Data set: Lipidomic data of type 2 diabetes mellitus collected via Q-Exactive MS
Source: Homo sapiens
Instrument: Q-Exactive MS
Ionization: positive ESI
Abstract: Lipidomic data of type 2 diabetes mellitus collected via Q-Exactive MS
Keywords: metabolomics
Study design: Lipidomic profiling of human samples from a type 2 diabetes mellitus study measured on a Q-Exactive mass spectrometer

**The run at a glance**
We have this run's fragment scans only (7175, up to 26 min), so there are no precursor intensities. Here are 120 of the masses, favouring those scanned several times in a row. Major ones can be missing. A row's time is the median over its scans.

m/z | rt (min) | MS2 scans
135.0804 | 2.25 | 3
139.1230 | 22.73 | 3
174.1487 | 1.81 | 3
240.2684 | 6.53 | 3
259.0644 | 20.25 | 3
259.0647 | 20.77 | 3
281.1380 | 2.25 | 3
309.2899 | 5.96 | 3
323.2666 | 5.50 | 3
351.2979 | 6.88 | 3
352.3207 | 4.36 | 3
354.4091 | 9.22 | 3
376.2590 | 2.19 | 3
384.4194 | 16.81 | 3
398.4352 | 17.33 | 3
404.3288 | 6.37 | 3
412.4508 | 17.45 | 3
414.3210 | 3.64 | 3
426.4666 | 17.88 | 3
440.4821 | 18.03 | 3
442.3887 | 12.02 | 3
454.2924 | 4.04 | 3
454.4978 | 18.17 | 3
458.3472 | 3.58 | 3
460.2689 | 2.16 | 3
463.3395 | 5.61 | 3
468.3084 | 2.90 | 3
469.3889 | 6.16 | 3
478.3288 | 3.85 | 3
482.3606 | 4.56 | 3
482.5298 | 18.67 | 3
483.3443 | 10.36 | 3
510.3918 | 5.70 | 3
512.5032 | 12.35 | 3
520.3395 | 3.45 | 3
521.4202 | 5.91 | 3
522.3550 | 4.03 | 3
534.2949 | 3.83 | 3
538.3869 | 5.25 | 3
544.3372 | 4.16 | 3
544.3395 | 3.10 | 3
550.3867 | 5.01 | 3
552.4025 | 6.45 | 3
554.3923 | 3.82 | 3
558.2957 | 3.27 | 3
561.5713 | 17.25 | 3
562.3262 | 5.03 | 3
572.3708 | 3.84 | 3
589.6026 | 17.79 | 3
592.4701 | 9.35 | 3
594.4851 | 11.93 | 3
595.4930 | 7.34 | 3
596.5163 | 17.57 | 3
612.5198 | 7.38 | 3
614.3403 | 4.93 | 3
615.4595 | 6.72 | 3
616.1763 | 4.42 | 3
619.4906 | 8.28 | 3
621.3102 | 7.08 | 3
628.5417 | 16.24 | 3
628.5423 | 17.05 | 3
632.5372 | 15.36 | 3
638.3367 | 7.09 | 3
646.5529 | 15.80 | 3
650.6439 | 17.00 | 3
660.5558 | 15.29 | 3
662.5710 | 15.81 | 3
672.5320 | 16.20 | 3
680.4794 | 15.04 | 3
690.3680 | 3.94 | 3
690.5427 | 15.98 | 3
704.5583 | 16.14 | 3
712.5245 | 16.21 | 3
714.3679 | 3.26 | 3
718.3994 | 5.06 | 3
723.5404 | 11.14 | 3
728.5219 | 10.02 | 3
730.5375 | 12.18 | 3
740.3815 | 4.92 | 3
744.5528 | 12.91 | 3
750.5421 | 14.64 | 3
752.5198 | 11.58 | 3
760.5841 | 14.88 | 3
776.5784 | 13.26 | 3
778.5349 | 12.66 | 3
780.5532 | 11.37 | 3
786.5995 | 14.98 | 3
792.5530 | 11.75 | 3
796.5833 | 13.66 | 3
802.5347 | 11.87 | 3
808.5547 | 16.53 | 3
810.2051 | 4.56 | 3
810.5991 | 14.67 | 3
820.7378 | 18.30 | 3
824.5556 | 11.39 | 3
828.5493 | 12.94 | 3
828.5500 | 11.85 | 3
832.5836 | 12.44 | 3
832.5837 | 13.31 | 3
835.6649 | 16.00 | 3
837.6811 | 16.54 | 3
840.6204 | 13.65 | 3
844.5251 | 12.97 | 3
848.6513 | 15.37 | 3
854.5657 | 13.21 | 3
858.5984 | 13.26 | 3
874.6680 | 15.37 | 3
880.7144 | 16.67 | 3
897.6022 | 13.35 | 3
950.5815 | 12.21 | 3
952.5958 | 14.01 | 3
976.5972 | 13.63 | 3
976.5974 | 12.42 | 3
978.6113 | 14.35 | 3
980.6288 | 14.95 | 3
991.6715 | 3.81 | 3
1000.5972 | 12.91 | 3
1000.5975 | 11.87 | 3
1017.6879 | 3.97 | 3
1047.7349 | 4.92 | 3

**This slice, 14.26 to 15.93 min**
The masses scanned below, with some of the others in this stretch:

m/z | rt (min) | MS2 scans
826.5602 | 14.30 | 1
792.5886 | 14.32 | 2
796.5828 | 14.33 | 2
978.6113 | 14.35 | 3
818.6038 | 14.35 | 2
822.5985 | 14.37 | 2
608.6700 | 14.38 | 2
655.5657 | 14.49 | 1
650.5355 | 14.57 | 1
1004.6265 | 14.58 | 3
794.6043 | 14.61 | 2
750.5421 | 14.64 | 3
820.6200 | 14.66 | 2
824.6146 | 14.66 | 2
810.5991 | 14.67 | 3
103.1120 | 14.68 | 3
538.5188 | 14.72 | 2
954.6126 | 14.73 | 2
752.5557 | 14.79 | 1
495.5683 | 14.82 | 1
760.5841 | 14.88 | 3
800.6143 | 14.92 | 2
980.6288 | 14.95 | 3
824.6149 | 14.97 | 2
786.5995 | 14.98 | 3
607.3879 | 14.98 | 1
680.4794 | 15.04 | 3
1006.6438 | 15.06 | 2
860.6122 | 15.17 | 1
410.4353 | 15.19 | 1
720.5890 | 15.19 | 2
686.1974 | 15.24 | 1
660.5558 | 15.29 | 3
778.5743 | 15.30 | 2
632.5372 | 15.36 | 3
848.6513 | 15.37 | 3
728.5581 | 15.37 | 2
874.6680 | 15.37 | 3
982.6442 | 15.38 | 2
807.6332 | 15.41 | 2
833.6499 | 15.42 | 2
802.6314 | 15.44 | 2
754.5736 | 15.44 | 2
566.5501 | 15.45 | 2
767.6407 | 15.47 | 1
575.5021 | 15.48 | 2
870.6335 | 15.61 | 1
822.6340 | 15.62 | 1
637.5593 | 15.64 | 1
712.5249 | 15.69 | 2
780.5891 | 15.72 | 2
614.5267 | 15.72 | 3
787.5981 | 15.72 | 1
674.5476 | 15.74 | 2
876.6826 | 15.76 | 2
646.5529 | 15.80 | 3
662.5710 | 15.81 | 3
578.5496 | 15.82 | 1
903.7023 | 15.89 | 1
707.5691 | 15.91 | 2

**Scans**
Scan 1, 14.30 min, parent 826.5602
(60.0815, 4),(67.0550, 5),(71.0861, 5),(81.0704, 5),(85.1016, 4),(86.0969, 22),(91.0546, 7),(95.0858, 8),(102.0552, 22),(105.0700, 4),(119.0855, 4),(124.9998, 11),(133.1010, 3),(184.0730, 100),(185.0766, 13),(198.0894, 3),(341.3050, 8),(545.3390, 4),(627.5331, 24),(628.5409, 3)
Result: Ion C45H81NO10P+, likely [M+H]+ of C45H80NO10P; structure open. Confidence 0.90. Class: Glycerophospholipids.
Peak formulas, by exact mass: m/z 341.3050 C21H41O3+; m/z 184.0730 C5H15NO4P+; m/z 124.9998 C2H6O4P+; m/z 102.0552 C4H8NO2+; m/z 95.0858 C7H11+; m/z 91.0546 C7H7+; m/z 86.0969 C5H12N+; m/z 85.1016 C6H13+; m/z 81.0704 C6H9+; m/z 71.0861 C5H11+; m/z 67.0550 C5H7+

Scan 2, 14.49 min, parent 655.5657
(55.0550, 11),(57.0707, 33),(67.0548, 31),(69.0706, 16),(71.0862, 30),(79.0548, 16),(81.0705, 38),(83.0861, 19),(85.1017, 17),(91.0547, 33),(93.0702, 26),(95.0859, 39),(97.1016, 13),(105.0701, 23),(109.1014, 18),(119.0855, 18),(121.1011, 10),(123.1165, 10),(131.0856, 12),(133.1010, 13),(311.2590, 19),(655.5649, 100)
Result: Best ion formula, uncertain: C43H75O4+.
Peak formulas, by exact mass: m/z 655.5649 C43H75O4+ precursor; m/z 311.2590 C19H35O3+; m/z 133.1010 C10H13+; m/z 131.0856 C10H11+; m/z 123.1165 C9H15+; m/z 121.1011 C9H13+; m/z 119.0855 C9H11+; m/z 109.1014 C8H13+; m/z 105.0701 C8H9+; m/z 97.1016 C7H13+; m/z 95.0859 C7H11+; m/z 93.0702 C7H9+; m/z 91.0547 C7H7+; m/z 85.1017 C6H13+; m/z 83.0861 C6H11+; m/z 81.0705 C6H9+; m/z 79.0548 C6H7+; m/z 71.0862 C5H11+; m/z 69.0706 C5H9+; m/z 67.0548 C5H7+; m/z 57.0707 C4H9+; m/z 55.0550 C4H7+

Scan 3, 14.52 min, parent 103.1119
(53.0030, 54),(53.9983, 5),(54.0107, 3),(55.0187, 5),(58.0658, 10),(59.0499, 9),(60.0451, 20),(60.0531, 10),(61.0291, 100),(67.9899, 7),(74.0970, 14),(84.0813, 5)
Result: Fragments with one fitting formula: 74.0970 C4H12N+. No formula scored well. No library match.

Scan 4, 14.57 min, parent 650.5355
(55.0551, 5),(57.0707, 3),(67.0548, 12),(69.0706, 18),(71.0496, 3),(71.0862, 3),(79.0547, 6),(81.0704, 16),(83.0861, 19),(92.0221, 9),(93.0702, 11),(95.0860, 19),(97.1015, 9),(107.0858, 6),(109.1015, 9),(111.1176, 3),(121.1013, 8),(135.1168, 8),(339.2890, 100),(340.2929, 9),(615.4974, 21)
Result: The ion is C39H72NO6+.

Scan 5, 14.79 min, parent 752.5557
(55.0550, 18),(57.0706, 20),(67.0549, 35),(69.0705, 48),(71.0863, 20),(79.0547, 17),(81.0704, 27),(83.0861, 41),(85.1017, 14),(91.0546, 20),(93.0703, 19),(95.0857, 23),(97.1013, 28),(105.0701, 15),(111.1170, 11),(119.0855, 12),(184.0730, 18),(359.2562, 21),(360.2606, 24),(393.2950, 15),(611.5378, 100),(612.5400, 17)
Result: Best ion formula, uncertain: C43H79NO7P+. Confidence 0.77.
Peak formulas, by exact mass: m/z 184.0730 C5H15NO4P+; m/z 119.0855 C9H11+; m/z 111.1170 C8H15+; m/z 105.0701 C8H9+; m/z 97.1013 C7H13+; m/z 95.0857 C7H11+; m/z 93.0703 C7H9+; m/z 91.0546 C7H7+; m/z 85.1017 C6H13+; m/z 83.0861 C6H11+; m/z 81.0704 C6H9+; m/z 79.0547 C6H7+; m/z 71.0863 C5H11+; m/z 69.0705 C5H9+; m/z 67.0549 C5H7+; m/z 57.0706 C4H9+; m/z 55.0550 C4H7+

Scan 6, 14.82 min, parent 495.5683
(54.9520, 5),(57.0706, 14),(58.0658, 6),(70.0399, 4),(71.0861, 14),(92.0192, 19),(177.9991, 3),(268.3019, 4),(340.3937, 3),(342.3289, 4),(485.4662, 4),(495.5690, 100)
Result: Fragments with one fitting formula: 71.0861 C5H11+, 70.0399 C2H4N3+, 58.0658 C3H8N+. No formula scored well. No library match.

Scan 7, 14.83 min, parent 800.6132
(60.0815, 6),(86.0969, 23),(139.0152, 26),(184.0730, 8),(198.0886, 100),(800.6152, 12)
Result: Tentatively CCCCCCCCC=CCCCCCCCC(=O)OCC(COP(=O)(OC)OCC[N+](C)(C)C)OC(=O)CCCCCCCC=CCCCCCCCC or a related isomer (C45H87NO8P, [M]+). Confidence 0.59. Class: Glycerophospholipids.
Peak formulas, by exact mass: m/z 800.6152 C45H87NO8P+ precursor; m/z 198.0886 C6H17NO4P+; m/z 184.0730 C5H15NO4P+; m/z 139.0152 C3H8O4P+; m/z 86.0969 C5H12N+; m/z 60.0815 C3H10N+

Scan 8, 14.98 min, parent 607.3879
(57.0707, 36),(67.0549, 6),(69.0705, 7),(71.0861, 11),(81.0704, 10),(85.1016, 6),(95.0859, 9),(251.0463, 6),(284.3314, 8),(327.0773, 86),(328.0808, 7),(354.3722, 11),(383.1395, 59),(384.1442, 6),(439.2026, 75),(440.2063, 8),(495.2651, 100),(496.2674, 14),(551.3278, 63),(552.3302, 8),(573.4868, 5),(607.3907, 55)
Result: Ion C38H56O4P+, likely [M+H]+ of C38H55O4P; structure open.

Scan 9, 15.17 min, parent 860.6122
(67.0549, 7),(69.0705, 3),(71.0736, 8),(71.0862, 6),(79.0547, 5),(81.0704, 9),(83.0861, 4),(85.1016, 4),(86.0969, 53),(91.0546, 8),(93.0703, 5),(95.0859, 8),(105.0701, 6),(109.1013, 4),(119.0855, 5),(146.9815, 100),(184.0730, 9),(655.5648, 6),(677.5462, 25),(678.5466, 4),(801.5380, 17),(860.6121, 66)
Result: Best ion formula, uncertain: C48H88NNaO8P+. Confidence 0.61.
Peak formulas, by exact mass: m/z 860.6121 C48H88NNaO8P+ precursor; m/z 655.5648 C41H76NaO4+; m/z 146.9815 C2H5NaO4P+; m/z 119.0855 C9H11+; m/z 105.0701 C8H9+; m/z 95.0859 C7H11+; m/z 93.0703 C7H9+; m/z 91.0546 C7H7+; m/z 86.0969 C5H12N+; m/z 85.1016 C6H13+; m/z 81.0704 C6H9+; m/z 79.0547 C6H7+; m/z 71.0862 C5H11+; m/z 67.0549 C5H7+

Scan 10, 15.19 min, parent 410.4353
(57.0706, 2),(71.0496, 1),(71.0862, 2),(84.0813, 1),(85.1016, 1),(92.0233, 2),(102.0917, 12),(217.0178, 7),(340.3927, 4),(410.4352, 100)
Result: Ion C27H56NO+, likely [M+H]+ of C27H55NO; structure open. Confidence 0.86.
Peak formulas, by exact mass: m/z 410.4352 C27H56NO+ precursor; m/z 102.0917 C5H12NO+; m/z 85.1016 C6H13+; m/z 84.0813 C5H10N+; m/z 71.0862 C5H11+; m/z 71.0496 C4H7O+; m/z 57.0706 C4H9+

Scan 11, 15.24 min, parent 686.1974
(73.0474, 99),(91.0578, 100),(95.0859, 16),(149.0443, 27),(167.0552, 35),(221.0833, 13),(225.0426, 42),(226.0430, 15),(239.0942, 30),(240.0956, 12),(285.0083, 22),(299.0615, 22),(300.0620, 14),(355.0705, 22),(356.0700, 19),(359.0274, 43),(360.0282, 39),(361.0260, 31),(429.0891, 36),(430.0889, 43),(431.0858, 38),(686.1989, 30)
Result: Likely siloxane background ion. Confidence 0.95.

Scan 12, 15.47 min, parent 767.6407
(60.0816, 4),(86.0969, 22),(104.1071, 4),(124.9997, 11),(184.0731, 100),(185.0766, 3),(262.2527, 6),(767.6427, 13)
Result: Likely the lipid SM 40:2;O2 (C45H89N2O6P, [M+H-H2O]+). Confidence 0.71.
Peak formulas, by exact mass: m/z 767.6427 C45H88N2O5P+ precursor; m/z 262.2527 C18H32N+; m/z 184.0731 C5H15NO4P+; m/z 124.9997 C2H6O4P+; m/z 104.1071 C5H14NO+; m/z 86.0969 C5H12N+; m/z 60.0816 C3H10N+

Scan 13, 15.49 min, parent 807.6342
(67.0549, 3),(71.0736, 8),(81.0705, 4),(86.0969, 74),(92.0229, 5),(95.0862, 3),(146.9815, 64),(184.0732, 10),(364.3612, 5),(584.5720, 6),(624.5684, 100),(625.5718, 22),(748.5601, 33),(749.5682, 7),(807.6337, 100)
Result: The ion is C45H89N2NaO6P+.

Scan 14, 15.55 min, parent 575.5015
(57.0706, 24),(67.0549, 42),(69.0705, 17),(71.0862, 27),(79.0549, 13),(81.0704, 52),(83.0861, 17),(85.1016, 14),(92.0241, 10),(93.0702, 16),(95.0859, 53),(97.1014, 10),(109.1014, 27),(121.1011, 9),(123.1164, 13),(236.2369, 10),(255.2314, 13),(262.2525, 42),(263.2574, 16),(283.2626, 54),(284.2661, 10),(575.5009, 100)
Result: Fragments with one fitting formula: 121.1011 C9H13+, 109.1014 C8H13+, 97.1014 C7H13+, 95.0859 C7H11+, 93.0702 C7H9+, 92.0241 C4H2N3+, 85.1016 C6H13+, 83.0861 C6H11+, 81.0704 C6H9+, 79.0549 C6H7+, 71.0862 C5H11+, 69.0705 C5H9+, 67.0549 C5H7+. No formula scored well. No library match.

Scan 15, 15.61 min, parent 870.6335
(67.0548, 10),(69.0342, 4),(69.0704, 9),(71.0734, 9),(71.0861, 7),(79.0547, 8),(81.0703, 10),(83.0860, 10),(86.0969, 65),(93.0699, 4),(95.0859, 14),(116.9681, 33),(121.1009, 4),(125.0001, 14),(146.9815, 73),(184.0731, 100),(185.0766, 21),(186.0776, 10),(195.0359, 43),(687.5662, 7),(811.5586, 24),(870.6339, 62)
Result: Best ion formula, uncertain: C50H90NNaO7P+. Another ion of the same compound would help confirm this. Confidence 0.82.
Peak formulas, by exact mass: m/z 870.6339 C50H90NNaO7P+ precursor; m/z 146.9815 C2H5NaO4P+; m/z 121.1009 C9H13+; m/z 95.0859 C7H11+; m/z 93.0699 C7H9+; m/z 86.0969 C5H12N+; m/z 83.0860 C6H11+; m/z 81.0703 C6H9+; m/z 79.0547 C6H7+; m/z 71.0861 C5H11+; m/z 69.0704 C5H9+; m/z 69.0342 C4H5O+; m/z 67.0548 C5H7+

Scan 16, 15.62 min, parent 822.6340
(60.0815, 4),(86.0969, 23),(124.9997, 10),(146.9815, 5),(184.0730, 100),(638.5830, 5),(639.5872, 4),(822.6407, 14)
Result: Likely the lipid PC O-40:5 (C48H88NO7P, [M+H]+). Confidence 0.88.
Peak formulas, by exact mass: m/z 822.6407 C48H89NO7P+ precursor; m/z 184.0730 C5H15NO4P+; m/z 124.9997 C2H6O4P+; m/z 86.0969 C5H12N+

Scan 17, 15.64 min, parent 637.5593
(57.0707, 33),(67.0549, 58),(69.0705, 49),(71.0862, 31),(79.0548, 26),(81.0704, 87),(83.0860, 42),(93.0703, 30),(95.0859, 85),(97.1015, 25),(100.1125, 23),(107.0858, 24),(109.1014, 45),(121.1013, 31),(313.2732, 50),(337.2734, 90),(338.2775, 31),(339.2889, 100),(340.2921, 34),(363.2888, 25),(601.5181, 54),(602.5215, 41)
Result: Fragments with one fitting formula: 121.1013 C9H13+, 109.1014 C8H13+, 107.0858 C8H11+, 100.1125 C6H14N+, 97.1015 C7H13+, 95.0859 C7H11+, 93.0703 C7H9+, 83.0860 C6H11+, 81.0704 C6H9+, 79.0548 C6H7+, 71.0862 C5H11+, 69.0705 C5H9+, 67.0549 C5H7+. No formula scored well. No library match.

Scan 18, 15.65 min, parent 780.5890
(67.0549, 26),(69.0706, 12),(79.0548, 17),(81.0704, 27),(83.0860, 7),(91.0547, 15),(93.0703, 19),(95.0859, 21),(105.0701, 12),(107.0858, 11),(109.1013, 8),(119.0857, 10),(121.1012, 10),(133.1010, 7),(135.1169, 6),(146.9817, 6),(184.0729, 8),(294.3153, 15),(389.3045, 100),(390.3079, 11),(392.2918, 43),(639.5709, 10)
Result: The ion is C45H83NO7P+. Confidence 1.00. Class: Glycerophospholipids.
Peak formulas, by exact mass: m/z 639.5709 C43H75O3+; m/z 392.2918 C24H40O4+•; m/z 294.3153 C20H40N+; m/z 184.0729 C5H15NO4P+; m/z 135.1169 C10H15+; m/z 133.1010 C10H13+; m/z 121.1012 C9H13+; m/z 119.0857 C9H11+; m/z 109.1013 C8H13+; m/z 107.0858 C8H11+; m/z 105.0701 C8H9+; m/z 95.0859 C7H11+; m/z 93.0703 C7H9+; m/z 91.0547 C7H7+; m/z 83.0860 C6H11+; m/z 81.0704 C6H9+; m/z 79.0548 C6H7+; m/z 69.0706 C5H9+; m/z 67.0549 C5H7+

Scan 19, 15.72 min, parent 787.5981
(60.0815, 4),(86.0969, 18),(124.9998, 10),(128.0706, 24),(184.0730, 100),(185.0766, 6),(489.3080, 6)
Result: Ion C43H84N2O8P+, likely [M+NH4]+ of C43H80NO8P; structure open. Confidence 0.80.
Peak formulas, by exact mass: m/z 184.0730 C5H15NO4P+; m/z 128.0706 C6H10NO2+; m/z 124.9998 C2H6O4P+; m/z 86.0969 C5H12N+

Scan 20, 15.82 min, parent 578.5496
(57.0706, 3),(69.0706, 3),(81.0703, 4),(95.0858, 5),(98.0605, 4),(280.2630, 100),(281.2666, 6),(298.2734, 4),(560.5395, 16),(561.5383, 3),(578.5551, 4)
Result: The ion is C37H72NO3+.

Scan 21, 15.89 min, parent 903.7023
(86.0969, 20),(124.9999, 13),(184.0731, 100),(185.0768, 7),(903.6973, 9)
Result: Likely the lipid PC O-46:7 (C54H96NO7P, [M+H]+). The selected precursor is its M+1 isotope peak. Confidence 0.78.

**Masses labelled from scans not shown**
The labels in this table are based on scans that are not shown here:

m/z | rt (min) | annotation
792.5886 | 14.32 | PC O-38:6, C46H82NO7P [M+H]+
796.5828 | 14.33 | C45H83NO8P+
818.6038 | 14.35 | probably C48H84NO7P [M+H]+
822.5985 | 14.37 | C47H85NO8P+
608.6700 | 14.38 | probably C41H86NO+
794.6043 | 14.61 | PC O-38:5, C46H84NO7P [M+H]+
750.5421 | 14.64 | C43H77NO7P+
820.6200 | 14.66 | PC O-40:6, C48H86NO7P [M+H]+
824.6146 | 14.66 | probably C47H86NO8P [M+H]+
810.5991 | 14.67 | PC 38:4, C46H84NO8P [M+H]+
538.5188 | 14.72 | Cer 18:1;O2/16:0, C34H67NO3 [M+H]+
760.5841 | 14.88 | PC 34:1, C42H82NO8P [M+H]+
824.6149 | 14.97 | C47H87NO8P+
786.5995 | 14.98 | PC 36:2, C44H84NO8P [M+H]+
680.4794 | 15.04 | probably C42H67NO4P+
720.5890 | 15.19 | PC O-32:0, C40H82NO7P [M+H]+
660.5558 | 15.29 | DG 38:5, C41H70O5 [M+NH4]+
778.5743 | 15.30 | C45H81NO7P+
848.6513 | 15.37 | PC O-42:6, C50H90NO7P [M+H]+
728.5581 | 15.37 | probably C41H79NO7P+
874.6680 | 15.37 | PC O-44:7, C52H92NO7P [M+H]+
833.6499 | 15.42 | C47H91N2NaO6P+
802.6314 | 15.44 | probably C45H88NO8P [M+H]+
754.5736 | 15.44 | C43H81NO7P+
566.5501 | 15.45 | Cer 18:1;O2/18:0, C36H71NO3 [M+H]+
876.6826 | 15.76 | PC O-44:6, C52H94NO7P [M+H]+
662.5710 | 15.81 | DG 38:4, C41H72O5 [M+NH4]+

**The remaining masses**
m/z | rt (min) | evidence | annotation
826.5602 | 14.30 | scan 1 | probably C45H80NO10P [M+H]+
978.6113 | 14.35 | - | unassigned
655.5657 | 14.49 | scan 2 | tentatively C43H75O4+
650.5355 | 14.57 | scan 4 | probably C39H72NO6+
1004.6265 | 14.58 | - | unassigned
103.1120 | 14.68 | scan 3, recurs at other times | unassigned (perhaps background, or a peak's tail)
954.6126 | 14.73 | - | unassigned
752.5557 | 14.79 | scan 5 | tentatively C43H79NO7P+
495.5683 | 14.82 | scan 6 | unassigned
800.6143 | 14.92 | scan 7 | tentatively CCCCCCCCC=CCCCCCCCC(=O)OCC(COP(=O)(OC)OCC[N+](C)(C)C)OC(=O)CCCCCCCC=CCCCCCCCC or an isomer, C45H87NO8P [M]+
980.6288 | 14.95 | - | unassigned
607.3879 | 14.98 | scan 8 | probably C38H55O4P [M+H]+
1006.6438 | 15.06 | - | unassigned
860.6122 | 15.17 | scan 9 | tentatively C48H88NNaO8P+
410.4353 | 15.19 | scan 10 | probably C27H55NO [M+H]+
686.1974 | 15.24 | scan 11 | probably a siloxane background ion
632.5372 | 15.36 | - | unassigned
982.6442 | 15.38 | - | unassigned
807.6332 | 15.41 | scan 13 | probably C45H89N2NaO6P+
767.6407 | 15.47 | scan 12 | likely SM 40:2;O2, C45H89N2O6P [M+H-H2O]+
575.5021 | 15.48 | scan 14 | unassigned
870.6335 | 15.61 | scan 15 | tentatively C50H90NNaO7P+
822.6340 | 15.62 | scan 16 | likely PC O-40:5, C48H88NO7P [M+H]+
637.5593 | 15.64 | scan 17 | unassigned
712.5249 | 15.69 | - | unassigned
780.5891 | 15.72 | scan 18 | C45H83NO7P+
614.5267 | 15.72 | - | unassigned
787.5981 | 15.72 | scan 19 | probably C43H80NO8P [M+NH4]+
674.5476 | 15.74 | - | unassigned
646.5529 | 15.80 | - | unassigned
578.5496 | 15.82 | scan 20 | probably C37H72NO3+
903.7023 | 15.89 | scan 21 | perhaps an isotope peak of C54H97NO7P+
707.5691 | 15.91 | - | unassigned